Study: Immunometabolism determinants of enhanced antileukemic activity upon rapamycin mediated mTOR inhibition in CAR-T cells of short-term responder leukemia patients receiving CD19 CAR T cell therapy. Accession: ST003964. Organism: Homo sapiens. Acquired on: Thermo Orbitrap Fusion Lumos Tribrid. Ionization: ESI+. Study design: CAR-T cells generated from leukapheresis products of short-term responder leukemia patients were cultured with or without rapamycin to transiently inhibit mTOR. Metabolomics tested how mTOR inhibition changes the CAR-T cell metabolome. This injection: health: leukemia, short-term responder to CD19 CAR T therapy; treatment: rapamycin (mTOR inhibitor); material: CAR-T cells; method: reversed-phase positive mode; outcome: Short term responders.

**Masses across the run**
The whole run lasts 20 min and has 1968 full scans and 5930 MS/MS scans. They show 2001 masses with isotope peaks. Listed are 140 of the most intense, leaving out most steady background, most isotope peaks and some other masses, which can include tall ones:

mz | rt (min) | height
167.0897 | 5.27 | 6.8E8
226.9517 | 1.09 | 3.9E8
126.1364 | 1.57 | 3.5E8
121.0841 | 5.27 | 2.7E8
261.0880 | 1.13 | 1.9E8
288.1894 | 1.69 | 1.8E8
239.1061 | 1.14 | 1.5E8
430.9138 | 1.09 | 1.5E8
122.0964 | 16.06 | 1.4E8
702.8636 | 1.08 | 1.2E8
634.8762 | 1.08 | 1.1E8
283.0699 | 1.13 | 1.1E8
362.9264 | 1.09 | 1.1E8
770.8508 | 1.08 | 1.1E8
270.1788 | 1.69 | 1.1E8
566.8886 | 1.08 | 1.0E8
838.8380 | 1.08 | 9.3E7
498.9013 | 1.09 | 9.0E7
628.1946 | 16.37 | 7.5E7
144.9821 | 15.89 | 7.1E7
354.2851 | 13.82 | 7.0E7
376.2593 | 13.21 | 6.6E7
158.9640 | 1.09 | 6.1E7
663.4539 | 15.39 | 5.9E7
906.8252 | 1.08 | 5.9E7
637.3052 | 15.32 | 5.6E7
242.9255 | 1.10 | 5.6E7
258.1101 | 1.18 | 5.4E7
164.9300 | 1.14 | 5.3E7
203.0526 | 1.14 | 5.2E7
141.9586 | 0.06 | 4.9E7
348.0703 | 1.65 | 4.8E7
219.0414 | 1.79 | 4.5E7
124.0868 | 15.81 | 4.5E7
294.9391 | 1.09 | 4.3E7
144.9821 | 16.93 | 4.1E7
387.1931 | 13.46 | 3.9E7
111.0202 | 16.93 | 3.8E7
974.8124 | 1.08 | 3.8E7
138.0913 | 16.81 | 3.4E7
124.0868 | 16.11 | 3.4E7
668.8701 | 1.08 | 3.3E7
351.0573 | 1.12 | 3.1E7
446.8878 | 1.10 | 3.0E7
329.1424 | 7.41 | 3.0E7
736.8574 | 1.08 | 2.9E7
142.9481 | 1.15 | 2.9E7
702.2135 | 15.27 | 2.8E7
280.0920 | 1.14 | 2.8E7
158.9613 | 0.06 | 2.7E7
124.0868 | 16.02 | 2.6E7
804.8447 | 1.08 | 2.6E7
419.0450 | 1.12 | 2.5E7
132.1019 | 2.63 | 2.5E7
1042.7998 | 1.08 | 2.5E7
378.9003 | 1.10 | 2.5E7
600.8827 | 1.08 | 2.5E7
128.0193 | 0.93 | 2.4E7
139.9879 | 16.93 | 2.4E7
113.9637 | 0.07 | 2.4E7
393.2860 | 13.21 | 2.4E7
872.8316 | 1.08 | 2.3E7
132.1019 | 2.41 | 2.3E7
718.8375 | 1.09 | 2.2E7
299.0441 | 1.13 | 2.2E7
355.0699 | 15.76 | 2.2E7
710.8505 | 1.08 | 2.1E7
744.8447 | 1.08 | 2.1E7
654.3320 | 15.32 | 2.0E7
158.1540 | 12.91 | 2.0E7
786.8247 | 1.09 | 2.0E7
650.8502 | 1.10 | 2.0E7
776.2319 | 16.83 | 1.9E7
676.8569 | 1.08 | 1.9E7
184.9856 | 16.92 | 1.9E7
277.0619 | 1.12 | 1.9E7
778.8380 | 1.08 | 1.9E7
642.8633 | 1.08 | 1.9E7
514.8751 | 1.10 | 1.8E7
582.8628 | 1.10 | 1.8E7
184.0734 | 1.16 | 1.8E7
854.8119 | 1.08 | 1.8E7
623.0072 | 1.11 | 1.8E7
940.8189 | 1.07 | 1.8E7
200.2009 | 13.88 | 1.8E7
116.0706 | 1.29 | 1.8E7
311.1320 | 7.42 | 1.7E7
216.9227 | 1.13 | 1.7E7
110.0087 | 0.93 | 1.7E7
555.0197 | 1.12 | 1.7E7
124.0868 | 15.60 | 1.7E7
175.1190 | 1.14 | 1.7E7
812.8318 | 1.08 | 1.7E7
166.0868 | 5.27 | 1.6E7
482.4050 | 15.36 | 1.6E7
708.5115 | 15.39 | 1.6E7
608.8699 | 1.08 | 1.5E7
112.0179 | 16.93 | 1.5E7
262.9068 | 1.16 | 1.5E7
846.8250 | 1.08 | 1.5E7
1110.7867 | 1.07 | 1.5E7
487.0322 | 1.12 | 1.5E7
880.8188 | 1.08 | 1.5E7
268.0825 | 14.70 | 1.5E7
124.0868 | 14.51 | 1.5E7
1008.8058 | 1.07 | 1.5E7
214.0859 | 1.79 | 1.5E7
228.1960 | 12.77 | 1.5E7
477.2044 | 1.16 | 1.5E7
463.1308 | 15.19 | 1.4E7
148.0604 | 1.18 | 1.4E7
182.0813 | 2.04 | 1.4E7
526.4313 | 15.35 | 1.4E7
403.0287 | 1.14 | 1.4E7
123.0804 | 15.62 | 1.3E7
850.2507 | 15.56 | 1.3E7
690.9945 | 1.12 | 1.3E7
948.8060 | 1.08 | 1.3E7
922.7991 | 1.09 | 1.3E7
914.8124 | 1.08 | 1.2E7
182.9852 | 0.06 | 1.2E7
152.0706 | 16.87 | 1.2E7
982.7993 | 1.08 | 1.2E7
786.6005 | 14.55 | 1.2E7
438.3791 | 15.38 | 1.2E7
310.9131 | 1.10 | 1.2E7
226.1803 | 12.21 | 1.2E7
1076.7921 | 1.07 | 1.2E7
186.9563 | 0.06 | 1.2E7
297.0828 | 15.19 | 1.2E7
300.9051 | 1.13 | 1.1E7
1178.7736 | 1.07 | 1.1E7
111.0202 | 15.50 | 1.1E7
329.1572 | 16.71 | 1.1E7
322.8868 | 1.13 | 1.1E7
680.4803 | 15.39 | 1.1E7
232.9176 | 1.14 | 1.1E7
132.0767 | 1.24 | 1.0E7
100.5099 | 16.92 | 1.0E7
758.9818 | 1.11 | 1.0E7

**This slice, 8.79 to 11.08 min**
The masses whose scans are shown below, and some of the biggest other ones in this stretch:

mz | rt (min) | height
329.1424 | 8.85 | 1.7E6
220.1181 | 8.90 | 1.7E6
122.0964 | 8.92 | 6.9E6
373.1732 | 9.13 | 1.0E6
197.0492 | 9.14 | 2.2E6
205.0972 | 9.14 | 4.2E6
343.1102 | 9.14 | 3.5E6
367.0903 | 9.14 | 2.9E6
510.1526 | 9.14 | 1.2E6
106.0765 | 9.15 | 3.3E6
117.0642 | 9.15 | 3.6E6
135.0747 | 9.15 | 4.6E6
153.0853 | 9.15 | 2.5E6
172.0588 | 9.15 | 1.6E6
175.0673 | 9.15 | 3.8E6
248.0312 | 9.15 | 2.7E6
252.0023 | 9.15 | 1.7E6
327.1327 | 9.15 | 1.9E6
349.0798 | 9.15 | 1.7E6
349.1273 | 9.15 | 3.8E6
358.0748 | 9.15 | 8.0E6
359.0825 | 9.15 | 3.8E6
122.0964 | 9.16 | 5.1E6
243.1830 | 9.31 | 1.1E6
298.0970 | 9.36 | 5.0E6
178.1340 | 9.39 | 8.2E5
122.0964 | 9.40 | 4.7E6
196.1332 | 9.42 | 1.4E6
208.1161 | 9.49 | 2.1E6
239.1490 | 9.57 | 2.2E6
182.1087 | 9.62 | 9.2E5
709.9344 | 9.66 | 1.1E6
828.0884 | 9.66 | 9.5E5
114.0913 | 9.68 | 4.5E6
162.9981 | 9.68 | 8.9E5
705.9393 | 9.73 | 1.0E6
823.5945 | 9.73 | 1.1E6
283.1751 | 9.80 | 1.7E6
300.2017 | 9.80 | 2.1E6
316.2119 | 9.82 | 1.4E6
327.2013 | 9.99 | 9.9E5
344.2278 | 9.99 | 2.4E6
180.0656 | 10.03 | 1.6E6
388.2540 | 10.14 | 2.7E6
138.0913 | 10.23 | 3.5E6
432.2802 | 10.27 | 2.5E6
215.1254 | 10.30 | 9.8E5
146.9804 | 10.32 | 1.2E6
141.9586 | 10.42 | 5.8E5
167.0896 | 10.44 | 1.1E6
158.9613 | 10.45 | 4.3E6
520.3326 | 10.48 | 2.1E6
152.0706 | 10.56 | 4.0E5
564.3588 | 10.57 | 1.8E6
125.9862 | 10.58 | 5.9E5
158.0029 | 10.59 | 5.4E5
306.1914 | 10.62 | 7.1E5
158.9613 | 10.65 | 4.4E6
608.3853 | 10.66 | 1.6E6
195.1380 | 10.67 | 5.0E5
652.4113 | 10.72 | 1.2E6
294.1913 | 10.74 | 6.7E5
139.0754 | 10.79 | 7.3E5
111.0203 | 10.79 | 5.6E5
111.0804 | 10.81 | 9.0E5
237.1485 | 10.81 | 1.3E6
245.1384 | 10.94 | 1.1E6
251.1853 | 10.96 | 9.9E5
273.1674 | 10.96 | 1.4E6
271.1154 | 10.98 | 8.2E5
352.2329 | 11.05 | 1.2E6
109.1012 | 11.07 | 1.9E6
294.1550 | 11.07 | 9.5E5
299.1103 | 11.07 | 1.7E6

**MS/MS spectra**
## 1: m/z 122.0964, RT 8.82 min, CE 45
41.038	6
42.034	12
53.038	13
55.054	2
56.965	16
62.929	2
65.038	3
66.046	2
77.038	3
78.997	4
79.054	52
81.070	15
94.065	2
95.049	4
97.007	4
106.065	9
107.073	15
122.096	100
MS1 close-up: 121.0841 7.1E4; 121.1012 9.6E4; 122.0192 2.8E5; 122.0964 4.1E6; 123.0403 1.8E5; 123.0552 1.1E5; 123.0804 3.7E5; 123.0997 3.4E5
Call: Ion C8H12N+, likely [M+H]+ of C8H11N; structure open. (p = 0.98).
Possible structures for C8H11N [M+H]+ (probability): 2,4,6-Trimethylpyridine, Cc1cc(C)nc(C)c1 0.57; 2,3,6-trimethylpyridine, Cc1ccc(C)c(C)n1 0.05; none of these 0.38
Peak formulas, by exact mass: 41.038 C3H5+ (C5H7N lost); 42.034 C2H4N+ (C6H8 lost); 53.038 C4H5+ (C4H7N lost); 65.038 C5H5+ (C3H7N lost); 77.038 C6H5+ (C2H7N lost); 79.054 C6H7+ (C2H5N lost); 81.070 C6H9+ (C2H3N lost); 106.065 C7H8N+ (CH4 lost); 107.073 C7H9N+•; 122.096 C8H12N+ (precursor)

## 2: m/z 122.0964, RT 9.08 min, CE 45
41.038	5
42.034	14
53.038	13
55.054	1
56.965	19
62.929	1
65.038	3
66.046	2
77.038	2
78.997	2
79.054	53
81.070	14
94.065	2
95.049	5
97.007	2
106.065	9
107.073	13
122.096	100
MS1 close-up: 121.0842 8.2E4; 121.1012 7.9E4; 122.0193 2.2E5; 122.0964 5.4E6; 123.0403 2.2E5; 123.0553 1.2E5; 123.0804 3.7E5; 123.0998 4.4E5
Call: Ion C8H12N+, likely [M+H]+ of C8H11N; structure open. (p = 0.98).
Possible structures for C8H11N [M+H]+ (probability): 2,4,6-Trimethylpyridine, Cc1cc(C)nc(C)c1 0.57; 2,3,6-trimethylpyridine, Cc1ccc(C)c(C)n1 0.05; none of these 0.38
Peak formulas, by exact mass: 41.038 C3H5+ (C5H7N lost); 42.034 C2H4N+ (C6H8 lost); 53.038 C4H5+ (C4H7N lost); 65.038 C5H5+ (C3H7N lost); 77.038 C6H5+ (C2H7N lost); 79.054 C6H7+ (C2H5N lost); 81.070 C6H9+ (C2H3N lost); 106.065 C7H8N+ (CH4 lost); 107.073 C7H9N+•; 122.096 C8H12N+ (precursor)

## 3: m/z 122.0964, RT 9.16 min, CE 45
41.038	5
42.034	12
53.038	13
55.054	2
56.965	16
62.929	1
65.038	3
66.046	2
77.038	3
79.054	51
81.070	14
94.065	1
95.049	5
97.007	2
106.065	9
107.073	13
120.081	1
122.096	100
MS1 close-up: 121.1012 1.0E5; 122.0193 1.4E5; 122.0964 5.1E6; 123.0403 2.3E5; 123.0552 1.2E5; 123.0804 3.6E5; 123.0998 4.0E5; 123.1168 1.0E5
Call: Ion C8H12N+, likely [M+H]+ of C8H11N; structure open. (p = 0.98).
Possible structures for C8H11N [M+H]+ (probability): 2,4,6-Trimethylpyridine, Cc1cc(C)nc(C)c1 0.57; 2,3,6-trimethylpyridine, Cc1ccc(C)c(C)n1 0.05; none of these 0.38
Peak formulas, by exact mass: 41.038 C3H5+ (C5H7N lost); 42.034 C2H4N+ (C6H8 lost); 53.038 C4H5+ (C4H7N lost); 65.038 C5H5+ (C3H7N lost); 77.038 C6H5+ (C2H7N lost); 79.054 C6H7+ (C2H5N lost); 81.070 C6H9+ (C2H3N lost); 106.065 C7H8N+ (CH4 lost); 107.073 C7H9N+•; 122.096 C8H12N+ (precursor)

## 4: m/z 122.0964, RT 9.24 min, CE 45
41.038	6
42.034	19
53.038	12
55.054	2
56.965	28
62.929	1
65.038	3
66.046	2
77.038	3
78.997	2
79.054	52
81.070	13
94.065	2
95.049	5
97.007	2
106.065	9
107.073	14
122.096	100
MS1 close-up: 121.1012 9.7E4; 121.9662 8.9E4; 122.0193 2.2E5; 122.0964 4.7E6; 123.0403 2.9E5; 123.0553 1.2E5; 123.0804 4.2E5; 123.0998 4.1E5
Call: Ion C8H12N+, likely [M+H]+ of C8H11N; structure open. (p = 0.98).
Possible structures for C8H11N [M+H]+ (probability): 2,4,6-Trimethylpyridine, Cc1cc(C)nc(C)c1 0.57; 2,3,6-trimethylpyridine, Cc1ccc(C)c(C)n1 0.05; none of these 0.38
Peak formulas, by exact mass: 41.038 C3H5+ (C5H7N lost); 42.034 C2H4N+ (C6H8 lost); 53.038 C4H5+ (C4H7N lost); 65.038 C5H5+ (C3H7N lost); 77.038 C6H5+ (C2H7N lost); 79.054 C6H7+ (C2H5N lost); 81.070 C6H9+ (C2H3N lost); 106.065 C7H8N+ (CH4 lost); 107.073 C7H9N+•; 122.096 C8H12N+ (precursor)

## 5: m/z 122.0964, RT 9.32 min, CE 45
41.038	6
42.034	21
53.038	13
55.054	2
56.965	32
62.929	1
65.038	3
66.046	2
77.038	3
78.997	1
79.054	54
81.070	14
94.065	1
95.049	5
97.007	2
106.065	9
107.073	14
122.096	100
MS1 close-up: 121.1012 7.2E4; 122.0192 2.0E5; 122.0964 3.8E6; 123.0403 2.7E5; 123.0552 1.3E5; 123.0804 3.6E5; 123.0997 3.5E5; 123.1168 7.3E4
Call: Ion C8H12N+, likely [M+H]+ of C8H11N; structure open. (p = 0.98).
Possible structures for C8H11N [M+H]+ (probability): 2,4,6-Trimethylpyridine, Cc1cc(C)nc(C)c1 0.57; 2,3,6-trimethylpyridine, Cc1ccc(C)c(C)n1 0.05; none of these 0.38
Peak formulas, by exact mass: 41.038 C3H5+ (C5H7N lost); 42.034 C2H4N+ (C6H8 lost); 53.038 C4H5+ (C4H7N lost); 65.038 C5H5+ (C3H7N lost); 77.038 C6H5+ (C2H7N lost); 79.054 C6H7+ (C2H5N lost); 81.070 C6H9+ (C2H3N lost); 106.065 C7H8N+ (CH4 lost); 107.073 C7H9N+•; 122.096 C8H12N+ (precursor)

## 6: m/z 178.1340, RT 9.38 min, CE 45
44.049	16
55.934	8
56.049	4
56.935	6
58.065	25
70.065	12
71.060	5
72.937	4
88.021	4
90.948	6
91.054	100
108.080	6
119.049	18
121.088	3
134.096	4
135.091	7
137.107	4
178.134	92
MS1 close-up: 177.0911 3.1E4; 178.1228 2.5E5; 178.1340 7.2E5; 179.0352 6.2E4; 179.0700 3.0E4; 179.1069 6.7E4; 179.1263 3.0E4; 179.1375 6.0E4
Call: Best ion formula, uncertain: C10H16N3+. (p = 0.56).
Peak formulas, by exact mass: 44.049 C2H6N+; 56.049 C3H6N+; 58.065 C3H8N+; 70.065 C4H8N+; 71.060 C3H7N2+; 91.054 C7H7+ (C3H9N3 lost); 108.080 C7H10N+ (C3H6N2 lost); 134.096 C9H12N+ (CH4N2 lost); 135.091 C8H11N2+ (C2H5N lost); 178.134 C10H16N3+ (precursor)

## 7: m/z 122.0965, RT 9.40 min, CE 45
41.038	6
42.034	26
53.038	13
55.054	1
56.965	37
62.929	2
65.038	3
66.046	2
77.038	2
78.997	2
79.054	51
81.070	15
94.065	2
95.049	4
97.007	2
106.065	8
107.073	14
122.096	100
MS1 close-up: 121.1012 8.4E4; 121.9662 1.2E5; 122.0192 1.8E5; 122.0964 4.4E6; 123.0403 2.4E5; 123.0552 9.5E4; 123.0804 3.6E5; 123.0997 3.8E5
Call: Ion C8H12N+, likely [M+H]+ of C8H11N; structure open. (p = 0.98).
Possible structures for C8H11N [M+H]+ (probability): 2,4,6-Trimethylpyridine, Cc1cc(C)nc(C)c1 0.57; 2,3,6-trimethylpyridine, Cc1ccc(C)c(C)n1 0.05; none of these 0.38
Peak formulas, by exact mass: 41.038 C3H5+ (C5H7N lost); 42.034 C2H4N+ (C6H8 lost); 53.038 C4H5+ (C4H7N lost); 65.038 C5H5+ (C3H7N lost); 79.054 C6H7+ (C2H5N lost); 81.070 C6H9+ (C2H3N lost); 106.065 C7H8N+ (CH4 lost); 107.073 C7H9N+•; 122.096 C8H12N+ (precursor)

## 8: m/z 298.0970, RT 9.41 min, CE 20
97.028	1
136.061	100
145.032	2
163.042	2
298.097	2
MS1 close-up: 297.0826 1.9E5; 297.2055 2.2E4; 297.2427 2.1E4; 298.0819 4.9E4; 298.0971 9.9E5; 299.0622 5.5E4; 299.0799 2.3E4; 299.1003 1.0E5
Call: [M+H]+ of C11H15N5O3S: 5'-methylthioadenosine, CSCC1OC(n2cnc3c(N)ncnc32)C(O)C1O. (p = 0.96). Class: 5'-deoxyribonucleosides.
Possible structures for C11H15N5O3S [M+H]+ (probability): 5'-methylthioadenosine, CSCC1OC(n2cnc3c(N)ncnc32)C(O)C1O 0.96; none of these 0.04
Peak formulas, by exact mass: 136.061 C5H6N5+ protonated adenine; 298.097 C11H16N5O3S+ (precursor)

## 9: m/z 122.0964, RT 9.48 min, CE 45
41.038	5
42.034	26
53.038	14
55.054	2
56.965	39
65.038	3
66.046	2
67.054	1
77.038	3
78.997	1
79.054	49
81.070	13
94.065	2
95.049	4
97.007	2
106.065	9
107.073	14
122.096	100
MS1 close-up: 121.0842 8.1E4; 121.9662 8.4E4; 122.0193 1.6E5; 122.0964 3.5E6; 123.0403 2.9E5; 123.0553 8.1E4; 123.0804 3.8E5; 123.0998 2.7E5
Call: Ion C8H12N+, likely [M+H]+ of C8H11N; structure open. (p = 0.98).
Possible structures for C8H11N [M+H]+ (probability): 2,4,6-Trimethylpyridine, Cc1cc(C)nc(C)c1 0.57; 2,3,6-trimethylpyridine, Cc1ccc(C)c(C)n1 0.05; none of these 0.38
Peak formulas, by exact mass: 41.038 C3H5+ (C5H7N lost); 42.034 C2H4N+ (C6H8 lost); 53.038 C4H5+ (C4H7N lost); 65.038 C5H5+ (C3H7N lost); 77.038 C6H5+ (C2H7N lost); 79.054 C6H7+ (C2H5N lost); 81.070 C6H9+ (C2H3N lost); 94.065 C6H8N+ (C2H4 lost); 106.065 C7H8N+ (CH4 lost); 107.073 C7H9N+•; 122.096 C8H12N+ (precursor)

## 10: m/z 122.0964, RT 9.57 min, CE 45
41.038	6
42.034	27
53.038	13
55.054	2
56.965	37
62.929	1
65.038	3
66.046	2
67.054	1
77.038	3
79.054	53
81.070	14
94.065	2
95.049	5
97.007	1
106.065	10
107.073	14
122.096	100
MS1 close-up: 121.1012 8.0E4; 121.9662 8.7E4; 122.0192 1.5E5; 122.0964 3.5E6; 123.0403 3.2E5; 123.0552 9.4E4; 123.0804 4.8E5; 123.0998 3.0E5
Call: Ion C8H12N+, likely [M+H]+ of C8H11N; structure open. (p = 0.98).
Possible structures for C8H11N [M+H]+ (probability): 2,4,6-Trimethylpyridine, Cc1cc(C)nc(C)c1 0.57; 2,3,6-trimethylpyridine, Cc1ccc(C)c(C)n1 0.05; none of these 0.38
Peak formulas, by exact mass: 41.038 C3H5+ (C5H7N lost); 42.034 C2H4N+ (C6H8 lost); 53.038 C4H5+ (C4H7N lost); 65.038 C5H5+ (C3H7N lost); 77.038 C6H5+ (C2H7N lost); 79.054 C6H7+ (C2H5N lost); 81.070 C6H9+ (C2H3N lost); 106.065 C7H8N+ (CH4 lost); 107.073 C7H9N+•; 122.096 C8H12N+ (precursor)

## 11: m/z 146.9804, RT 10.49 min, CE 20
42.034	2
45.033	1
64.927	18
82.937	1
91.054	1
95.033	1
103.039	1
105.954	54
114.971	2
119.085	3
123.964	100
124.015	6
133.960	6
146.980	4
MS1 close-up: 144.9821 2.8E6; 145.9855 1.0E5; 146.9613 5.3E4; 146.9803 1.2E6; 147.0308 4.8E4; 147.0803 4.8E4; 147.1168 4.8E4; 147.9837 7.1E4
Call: Reads as inorganic or metal-containing ion. (p = 0.80)

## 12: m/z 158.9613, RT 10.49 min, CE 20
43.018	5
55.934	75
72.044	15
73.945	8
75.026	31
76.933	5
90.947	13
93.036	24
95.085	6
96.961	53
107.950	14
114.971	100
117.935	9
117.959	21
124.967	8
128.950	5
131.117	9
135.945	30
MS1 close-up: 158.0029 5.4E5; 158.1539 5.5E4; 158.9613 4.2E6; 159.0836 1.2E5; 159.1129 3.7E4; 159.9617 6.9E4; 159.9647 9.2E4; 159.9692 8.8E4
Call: Reads as salt cluster ion. (p = 0.80)

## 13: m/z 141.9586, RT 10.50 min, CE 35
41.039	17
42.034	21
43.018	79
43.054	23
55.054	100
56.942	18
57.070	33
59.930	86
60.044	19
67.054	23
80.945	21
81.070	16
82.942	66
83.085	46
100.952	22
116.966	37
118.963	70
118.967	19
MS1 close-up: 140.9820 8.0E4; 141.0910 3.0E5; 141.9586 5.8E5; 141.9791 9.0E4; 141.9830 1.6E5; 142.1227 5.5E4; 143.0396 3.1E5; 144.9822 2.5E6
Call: Reads as inorganic or metal-containing ion. This scan alone may not settle the call. (p = 0.78)

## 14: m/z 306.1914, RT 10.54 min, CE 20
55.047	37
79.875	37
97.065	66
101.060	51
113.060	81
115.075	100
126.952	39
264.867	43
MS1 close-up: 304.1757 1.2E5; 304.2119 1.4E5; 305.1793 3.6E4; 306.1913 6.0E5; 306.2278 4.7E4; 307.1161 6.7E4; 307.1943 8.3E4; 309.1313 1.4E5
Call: Best ion formula, uncertain: C14H28NO6+. The call may need more than this one scan. (p = 0.80).
Peak formulas, by exact mass: 97.065 C6H9O+; 101.060 C5H9O2+; 113.060 C6H9O2+; 115.075 C6H11O2+

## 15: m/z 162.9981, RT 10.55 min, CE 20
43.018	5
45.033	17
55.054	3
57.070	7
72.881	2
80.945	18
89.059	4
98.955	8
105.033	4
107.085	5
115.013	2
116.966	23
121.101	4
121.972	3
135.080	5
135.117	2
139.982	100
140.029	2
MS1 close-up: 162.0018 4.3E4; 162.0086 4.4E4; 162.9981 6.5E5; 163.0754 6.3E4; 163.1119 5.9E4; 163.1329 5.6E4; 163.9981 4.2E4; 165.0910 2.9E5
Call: Reads as inorganic or metal-containing ion. (p = 0.80)

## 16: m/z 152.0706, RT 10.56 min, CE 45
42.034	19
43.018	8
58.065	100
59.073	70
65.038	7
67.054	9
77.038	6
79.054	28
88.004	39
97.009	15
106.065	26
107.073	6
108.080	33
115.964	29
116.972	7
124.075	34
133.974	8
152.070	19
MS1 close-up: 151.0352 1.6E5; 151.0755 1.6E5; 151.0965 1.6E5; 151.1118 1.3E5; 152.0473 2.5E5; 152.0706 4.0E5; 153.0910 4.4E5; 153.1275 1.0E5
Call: Best ion formula, uncertain: C8H10NO2+.

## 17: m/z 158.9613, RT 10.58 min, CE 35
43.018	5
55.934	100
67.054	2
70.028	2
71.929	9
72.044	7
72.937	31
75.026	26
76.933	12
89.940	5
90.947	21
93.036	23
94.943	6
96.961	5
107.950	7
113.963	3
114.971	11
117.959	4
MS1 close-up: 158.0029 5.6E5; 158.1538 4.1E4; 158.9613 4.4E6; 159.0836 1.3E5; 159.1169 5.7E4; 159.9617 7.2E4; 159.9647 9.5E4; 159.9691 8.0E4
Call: Reads as salt cluster ion. (p = 0.97)

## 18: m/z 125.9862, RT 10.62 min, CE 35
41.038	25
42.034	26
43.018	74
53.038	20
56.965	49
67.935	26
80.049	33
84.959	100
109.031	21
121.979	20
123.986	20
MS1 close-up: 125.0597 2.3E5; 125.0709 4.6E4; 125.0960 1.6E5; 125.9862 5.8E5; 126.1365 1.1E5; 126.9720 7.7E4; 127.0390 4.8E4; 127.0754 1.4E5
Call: Reads as inorganic or metal-containing ion. (p = 0.80)

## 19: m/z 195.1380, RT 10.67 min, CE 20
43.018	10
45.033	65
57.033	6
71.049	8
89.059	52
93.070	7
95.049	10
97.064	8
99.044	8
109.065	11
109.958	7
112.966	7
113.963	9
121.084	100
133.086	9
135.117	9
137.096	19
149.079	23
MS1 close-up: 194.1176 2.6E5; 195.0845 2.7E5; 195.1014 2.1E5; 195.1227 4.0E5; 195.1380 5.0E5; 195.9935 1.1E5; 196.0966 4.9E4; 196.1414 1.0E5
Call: The ion is C12H19O2+. (p = 0.98) The spectrum may be mixed.
Possible structures for C12H18O2 [M+H]+ (probability): C=C(C)C1CC=C(C)C(OC(C)=O)C1 0.10; CC1CCC(O)C2=CC(=O)CCC21C 0.05; Teuhetenone A, CC1(O)CCCC2(C)CCC(=O)C=C12 0.04; none of these 0.81
Peak formulas, by exact mass: 43.018 C2H3O+; 45.033 C2H5O+; 57.033 C3H5O+; 71.049 C4H7O+; 93.070 C7H9+; 95.049 C6H7O+; 97.064 C6H9O+ (C6H10O lost); 99.044 C5H7O2+ (C7H12 lost); 109.065 C7H9O+ (C5H10O lost); 135.117 C10H15+ (C2H4O2 lost); 137.096 C9H13O+ (C3H6O lost)

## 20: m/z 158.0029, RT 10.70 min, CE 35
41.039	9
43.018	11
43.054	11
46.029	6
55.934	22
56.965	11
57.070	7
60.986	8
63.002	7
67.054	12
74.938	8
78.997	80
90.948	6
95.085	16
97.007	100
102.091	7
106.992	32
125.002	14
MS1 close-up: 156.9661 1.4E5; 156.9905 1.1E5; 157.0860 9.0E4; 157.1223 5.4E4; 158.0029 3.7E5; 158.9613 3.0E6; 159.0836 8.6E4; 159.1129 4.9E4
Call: Small ions: 43.018 C2H3O+. Formula: undetermined. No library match.

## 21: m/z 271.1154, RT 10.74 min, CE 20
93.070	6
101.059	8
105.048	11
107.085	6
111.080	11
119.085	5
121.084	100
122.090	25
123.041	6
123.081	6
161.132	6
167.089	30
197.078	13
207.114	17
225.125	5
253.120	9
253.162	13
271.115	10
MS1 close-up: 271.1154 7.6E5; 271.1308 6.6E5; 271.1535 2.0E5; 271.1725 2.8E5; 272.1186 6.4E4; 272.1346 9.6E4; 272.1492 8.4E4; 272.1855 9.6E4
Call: Best ion formula, uncertain: C11H20NaO6+. The call may need more than this one scan. The spectrum may be mixed.

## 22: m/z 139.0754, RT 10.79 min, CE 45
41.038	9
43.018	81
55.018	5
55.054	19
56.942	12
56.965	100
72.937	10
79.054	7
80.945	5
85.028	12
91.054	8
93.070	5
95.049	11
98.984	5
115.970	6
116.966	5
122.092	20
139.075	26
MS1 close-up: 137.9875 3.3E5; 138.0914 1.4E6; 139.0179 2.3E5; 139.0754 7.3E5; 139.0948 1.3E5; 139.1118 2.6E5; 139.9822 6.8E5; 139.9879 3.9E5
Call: Best ion formula, uncertain: C8H11O2+. The call may need more than this one scan. The spectrum may be mixed.

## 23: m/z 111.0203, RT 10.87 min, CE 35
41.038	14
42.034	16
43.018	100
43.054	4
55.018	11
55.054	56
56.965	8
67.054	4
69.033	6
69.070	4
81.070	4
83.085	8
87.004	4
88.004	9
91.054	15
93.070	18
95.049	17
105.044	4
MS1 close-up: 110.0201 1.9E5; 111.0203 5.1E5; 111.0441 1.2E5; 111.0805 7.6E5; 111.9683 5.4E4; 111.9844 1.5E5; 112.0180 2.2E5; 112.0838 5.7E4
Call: Small ions: 55.018 C3H3O+, 43.018 C2H3O+. Formula: undetermined. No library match. The spectrum may be mixed.

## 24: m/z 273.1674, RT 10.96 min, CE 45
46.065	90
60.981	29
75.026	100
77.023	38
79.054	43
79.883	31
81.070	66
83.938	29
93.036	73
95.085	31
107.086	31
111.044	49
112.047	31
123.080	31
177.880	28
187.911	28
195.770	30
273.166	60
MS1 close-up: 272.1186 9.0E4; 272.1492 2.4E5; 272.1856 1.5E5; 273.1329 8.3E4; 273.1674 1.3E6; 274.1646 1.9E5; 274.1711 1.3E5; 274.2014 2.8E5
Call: The ion is C12H26NaO5+. This ion alone may not settle the call. Some main peaks are unassigned, so the spectrum may be mixed.

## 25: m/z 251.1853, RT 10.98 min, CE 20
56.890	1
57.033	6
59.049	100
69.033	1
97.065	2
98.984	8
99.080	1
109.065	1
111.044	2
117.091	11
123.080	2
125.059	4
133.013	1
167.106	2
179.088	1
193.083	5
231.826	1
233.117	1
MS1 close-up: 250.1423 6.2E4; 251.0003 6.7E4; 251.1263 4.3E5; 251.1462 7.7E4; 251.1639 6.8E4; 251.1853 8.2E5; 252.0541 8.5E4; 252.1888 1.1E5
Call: [M+H]+ of C12H26O5; best candidate, uncertain: Tetrapropylene glycol, CC(O)COC(C)COC(C)COC(C)CO. (p = 0.52).
Possible structures for C12H26O5 [M+H]+ (probability): Tetrapropylene glycol, CC(O)COC(C)COC(C)COC(C)CO 0.52; CC(O)COCC(C)OC(C)COCC(C)O 0.07; 1-[2-[2-(2-hydroxypropoxy)propoxy]propoxy]propan-2-ol, CC(O)COCC(C)OCC(C)OCC(C)O 0.06; 3-[3-[3-(3-hydroxypropoxy)propoxy]propoxy]propan-1-ol, OCCCOCCCOCCCOCCCO 0.04; none of these 0.31
Peak formulas, by exact mass: 57.033 C3H5O+; 59.049 C3H7O+; 117.091 C6H13O2+

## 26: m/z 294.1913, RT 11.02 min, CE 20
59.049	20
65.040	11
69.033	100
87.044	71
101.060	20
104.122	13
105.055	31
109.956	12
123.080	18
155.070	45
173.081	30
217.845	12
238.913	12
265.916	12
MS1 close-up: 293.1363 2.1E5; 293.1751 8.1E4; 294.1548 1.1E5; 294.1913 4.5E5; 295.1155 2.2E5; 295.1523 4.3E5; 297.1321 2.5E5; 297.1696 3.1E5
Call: Best ion formula, uncertain: C13H28NO6+. (p = 0.73).
Peak formulas, by exact mass: 59.049 C3H7O+; 69.033 C4H5O+; 87.044 C4H7O2+; 101.060 C5H9O2+; 105.055 C4H9O3+; 123.080 C8H11O+; 155.070 C8H11O3+

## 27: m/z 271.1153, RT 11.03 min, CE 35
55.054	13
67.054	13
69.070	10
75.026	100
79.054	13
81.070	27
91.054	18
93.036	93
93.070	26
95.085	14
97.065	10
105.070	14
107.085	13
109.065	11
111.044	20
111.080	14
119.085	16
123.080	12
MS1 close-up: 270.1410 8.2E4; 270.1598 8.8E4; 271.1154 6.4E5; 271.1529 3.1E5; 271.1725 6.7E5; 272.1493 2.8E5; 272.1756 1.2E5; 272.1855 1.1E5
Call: Best ion formula, uncertain: C11H20NaO6+. The call may need more than this one scan. (p = 0.60) The spectrum may be mixed.
Peak formulas, by exact mass: 55.054 C4H7+; 67.054 C5H7+; 69.070 C5H9+; 79.054 C6H7+; 81.070 C6H9+; 91.054 C7H7+; 93.070 C7H9+; 95.085 C7H11+; 97.065 C6H9O+; 105.070 C8H9+; 107.085 C8H11+; 109.065 C7H9O+; 111.044 C6H7O2+; 111.080 C7H11O+; 119.085 C9H11+; 123.080 C8H11O+

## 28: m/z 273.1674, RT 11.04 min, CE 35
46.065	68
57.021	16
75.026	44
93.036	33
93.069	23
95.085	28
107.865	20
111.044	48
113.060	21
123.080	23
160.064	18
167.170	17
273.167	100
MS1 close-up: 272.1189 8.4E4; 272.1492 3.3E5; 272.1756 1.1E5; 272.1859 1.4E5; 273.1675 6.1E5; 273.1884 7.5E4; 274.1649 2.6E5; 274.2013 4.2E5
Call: Appears at about the same time as scan 25, and the two masses fit one molecule, C12H26O5, as [M+H]+ there and [M+Na]+ here. That would make the ion C12H26NaO5+.

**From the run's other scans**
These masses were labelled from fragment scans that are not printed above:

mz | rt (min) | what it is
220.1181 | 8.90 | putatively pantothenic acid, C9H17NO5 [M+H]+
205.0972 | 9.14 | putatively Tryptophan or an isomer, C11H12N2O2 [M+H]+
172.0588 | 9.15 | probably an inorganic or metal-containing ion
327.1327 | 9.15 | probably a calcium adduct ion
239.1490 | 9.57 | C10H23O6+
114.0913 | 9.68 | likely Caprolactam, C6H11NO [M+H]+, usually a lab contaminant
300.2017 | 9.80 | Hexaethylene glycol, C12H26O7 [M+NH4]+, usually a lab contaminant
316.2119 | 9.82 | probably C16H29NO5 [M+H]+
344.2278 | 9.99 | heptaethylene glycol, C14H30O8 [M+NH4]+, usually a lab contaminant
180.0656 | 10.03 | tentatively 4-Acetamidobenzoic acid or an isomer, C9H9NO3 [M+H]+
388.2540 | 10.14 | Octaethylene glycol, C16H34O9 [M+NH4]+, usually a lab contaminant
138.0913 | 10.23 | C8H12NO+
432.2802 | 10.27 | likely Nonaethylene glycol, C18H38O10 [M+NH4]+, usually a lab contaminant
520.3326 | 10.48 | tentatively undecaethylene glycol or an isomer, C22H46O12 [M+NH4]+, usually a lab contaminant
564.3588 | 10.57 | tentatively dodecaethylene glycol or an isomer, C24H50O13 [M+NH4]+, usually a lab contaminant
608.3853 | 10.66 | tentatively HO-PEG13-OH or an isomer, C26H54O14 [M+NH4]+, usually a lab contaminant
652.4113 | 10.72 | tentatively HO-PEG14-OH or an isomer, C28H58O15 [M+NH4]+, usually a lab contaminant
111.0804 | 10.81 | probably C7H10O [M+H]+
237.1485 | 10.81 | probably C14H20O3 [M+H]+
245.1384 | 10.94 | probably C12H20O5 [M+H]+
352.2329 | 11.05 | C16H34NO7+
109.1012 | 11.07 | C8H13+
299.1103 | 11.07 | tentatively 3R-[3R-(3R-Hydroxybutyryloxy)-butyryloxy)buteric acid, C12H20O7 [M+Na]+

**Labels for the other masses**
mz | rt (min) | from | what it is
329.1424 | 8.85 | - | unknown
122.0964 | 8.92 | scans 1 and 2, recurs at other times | probably C8H11N [M+H]+ (perhaps background, or a peak's tail)
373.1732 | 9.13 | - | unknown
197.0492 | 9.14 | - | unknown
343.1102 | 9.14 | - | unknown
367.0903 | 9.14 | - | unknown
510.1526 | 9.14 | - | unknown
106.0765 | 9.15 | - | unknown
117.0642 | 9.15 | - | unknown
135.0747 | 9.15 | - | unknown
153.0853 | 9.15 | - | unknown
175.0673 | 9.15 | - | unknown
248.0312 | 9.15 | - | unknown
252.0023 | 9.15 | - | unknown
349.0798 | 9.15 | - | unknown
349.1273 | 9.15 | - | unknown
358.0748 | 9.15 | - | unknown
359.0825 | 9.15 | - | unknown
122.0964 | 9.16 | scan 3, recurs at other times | probably C8H11N [M+H]+ (perhaps background, or a peak's tail)
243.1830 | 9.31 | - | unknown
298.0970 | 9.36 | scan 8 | 5'-methylthioadenosine, C11H15N5O3S [M+H]+
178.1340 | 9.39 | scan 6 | tentatively C10H16N3+
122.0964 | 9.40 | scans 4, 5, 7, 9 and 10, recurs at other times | probably C8H11N [M+H]+ (perhaps background, or a peak's tail)
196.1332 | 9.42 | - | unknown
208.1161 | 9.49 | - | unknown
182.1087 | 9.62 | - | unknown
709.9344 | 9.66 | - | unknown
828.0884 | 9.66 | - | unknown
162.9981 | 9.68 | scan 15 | probably an inorganic or metal-containing ion
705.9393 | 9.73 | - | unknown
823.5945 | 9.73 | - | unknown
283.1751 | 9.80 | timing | probably [M+H]+ of the molecule that gives 300.2017 (Hexaethylene glycol), usually a lab contaminant
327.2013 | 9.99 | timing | probably [M+H]+ of the molecule that gives 344.2278 (heptaethylene glycol), usually a lab contaminant
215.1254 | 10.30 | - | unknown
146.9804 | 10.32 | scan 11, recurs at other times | probably an inorganic or metal-containing ion (perhaps background, or a peak's tail)
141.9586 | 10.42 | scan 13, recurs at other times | probably an inorganic or metal-containing ion (perhaps background, or a peak's tail)
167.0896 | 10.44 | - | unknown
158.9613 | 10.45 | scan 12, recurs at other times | probably a salt cluster ion (perhaps background, or a peak's tail)
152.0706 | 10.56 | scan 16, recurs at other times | tentatively C8H10NO2+ (perhaps background, or a peak's tail)
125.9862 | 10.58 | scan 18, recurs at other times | probably an inorganic or metal-containing ion (perhaps background, or a peak's tail)
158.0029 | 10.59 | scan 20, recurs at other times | unknown (perhaps background, or a peak's tail)
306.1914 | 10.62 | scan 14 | tentatively C14H28NO6+
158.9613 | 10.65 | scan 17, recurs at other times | probably a salt cluster ion (perhaps background, or a peak's tail)
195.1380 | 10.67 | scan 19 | C12H19O2+ (the spectrum may be mixed)
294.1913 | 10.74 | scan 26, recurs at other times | tentatively C13H28NO6+ (perhaps background, or a peak's tail)
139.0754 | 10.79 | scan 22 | tentatively C8H11O2+ (the spectrum may be mixed)
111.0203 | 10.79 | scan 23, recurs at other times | unknown (perhaps background, or a peak's tail)
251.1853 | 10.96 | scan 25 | tentatively Tetrapropylene glycol, C12H26O5 [M+H]+, usually a lab contaminant
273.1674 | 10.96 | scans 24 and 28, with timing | probably [M+Na]+ of the molecule that gives 251.1853 (tentatively Tetrapropylene glycol), usually a lab contaminant
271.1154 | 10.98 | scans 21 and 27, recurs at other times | tentatively C11H20NaO6+ (the spectrum may be mixed) (perhaps background, or a peak's tail)
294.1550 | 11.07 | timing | probably [M+NH4]+ of the molecule that gives 299.1103 (C12H20O7)

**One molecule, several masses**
- At 9.80 min, 2 masses probably come from one molecule, Hexaethylene glycol (C12H26O7), usually a lab contaminant: 300.2017 [M+NH4]+ and 283.1751 [M+H]+.
- At 9.99 min, 2 masses probably come from one molecule, heptaethylene glycol (C14H30O8), usually a lab contaminant: 344.2278 [M+NH4]+ and 327.2013 [M+H]+.
- At 10.96 min, 2 masses probably come from one molecule, tentatively Tetrapropylene glycol (C12H26O5), usually a lab contaminant: 251.1853 [M+H]+ and 273.1674 [M+Na]+.
- At 11.07 min, 2 masses probably come from one molecule, tentatively 3R-[3R-(3R-Hydroxybutyryloxy)-butyryloxy)buteric acid (C12H20O7): 299.1103 [M+Na]+ and 294.1550 [M+NH4]+.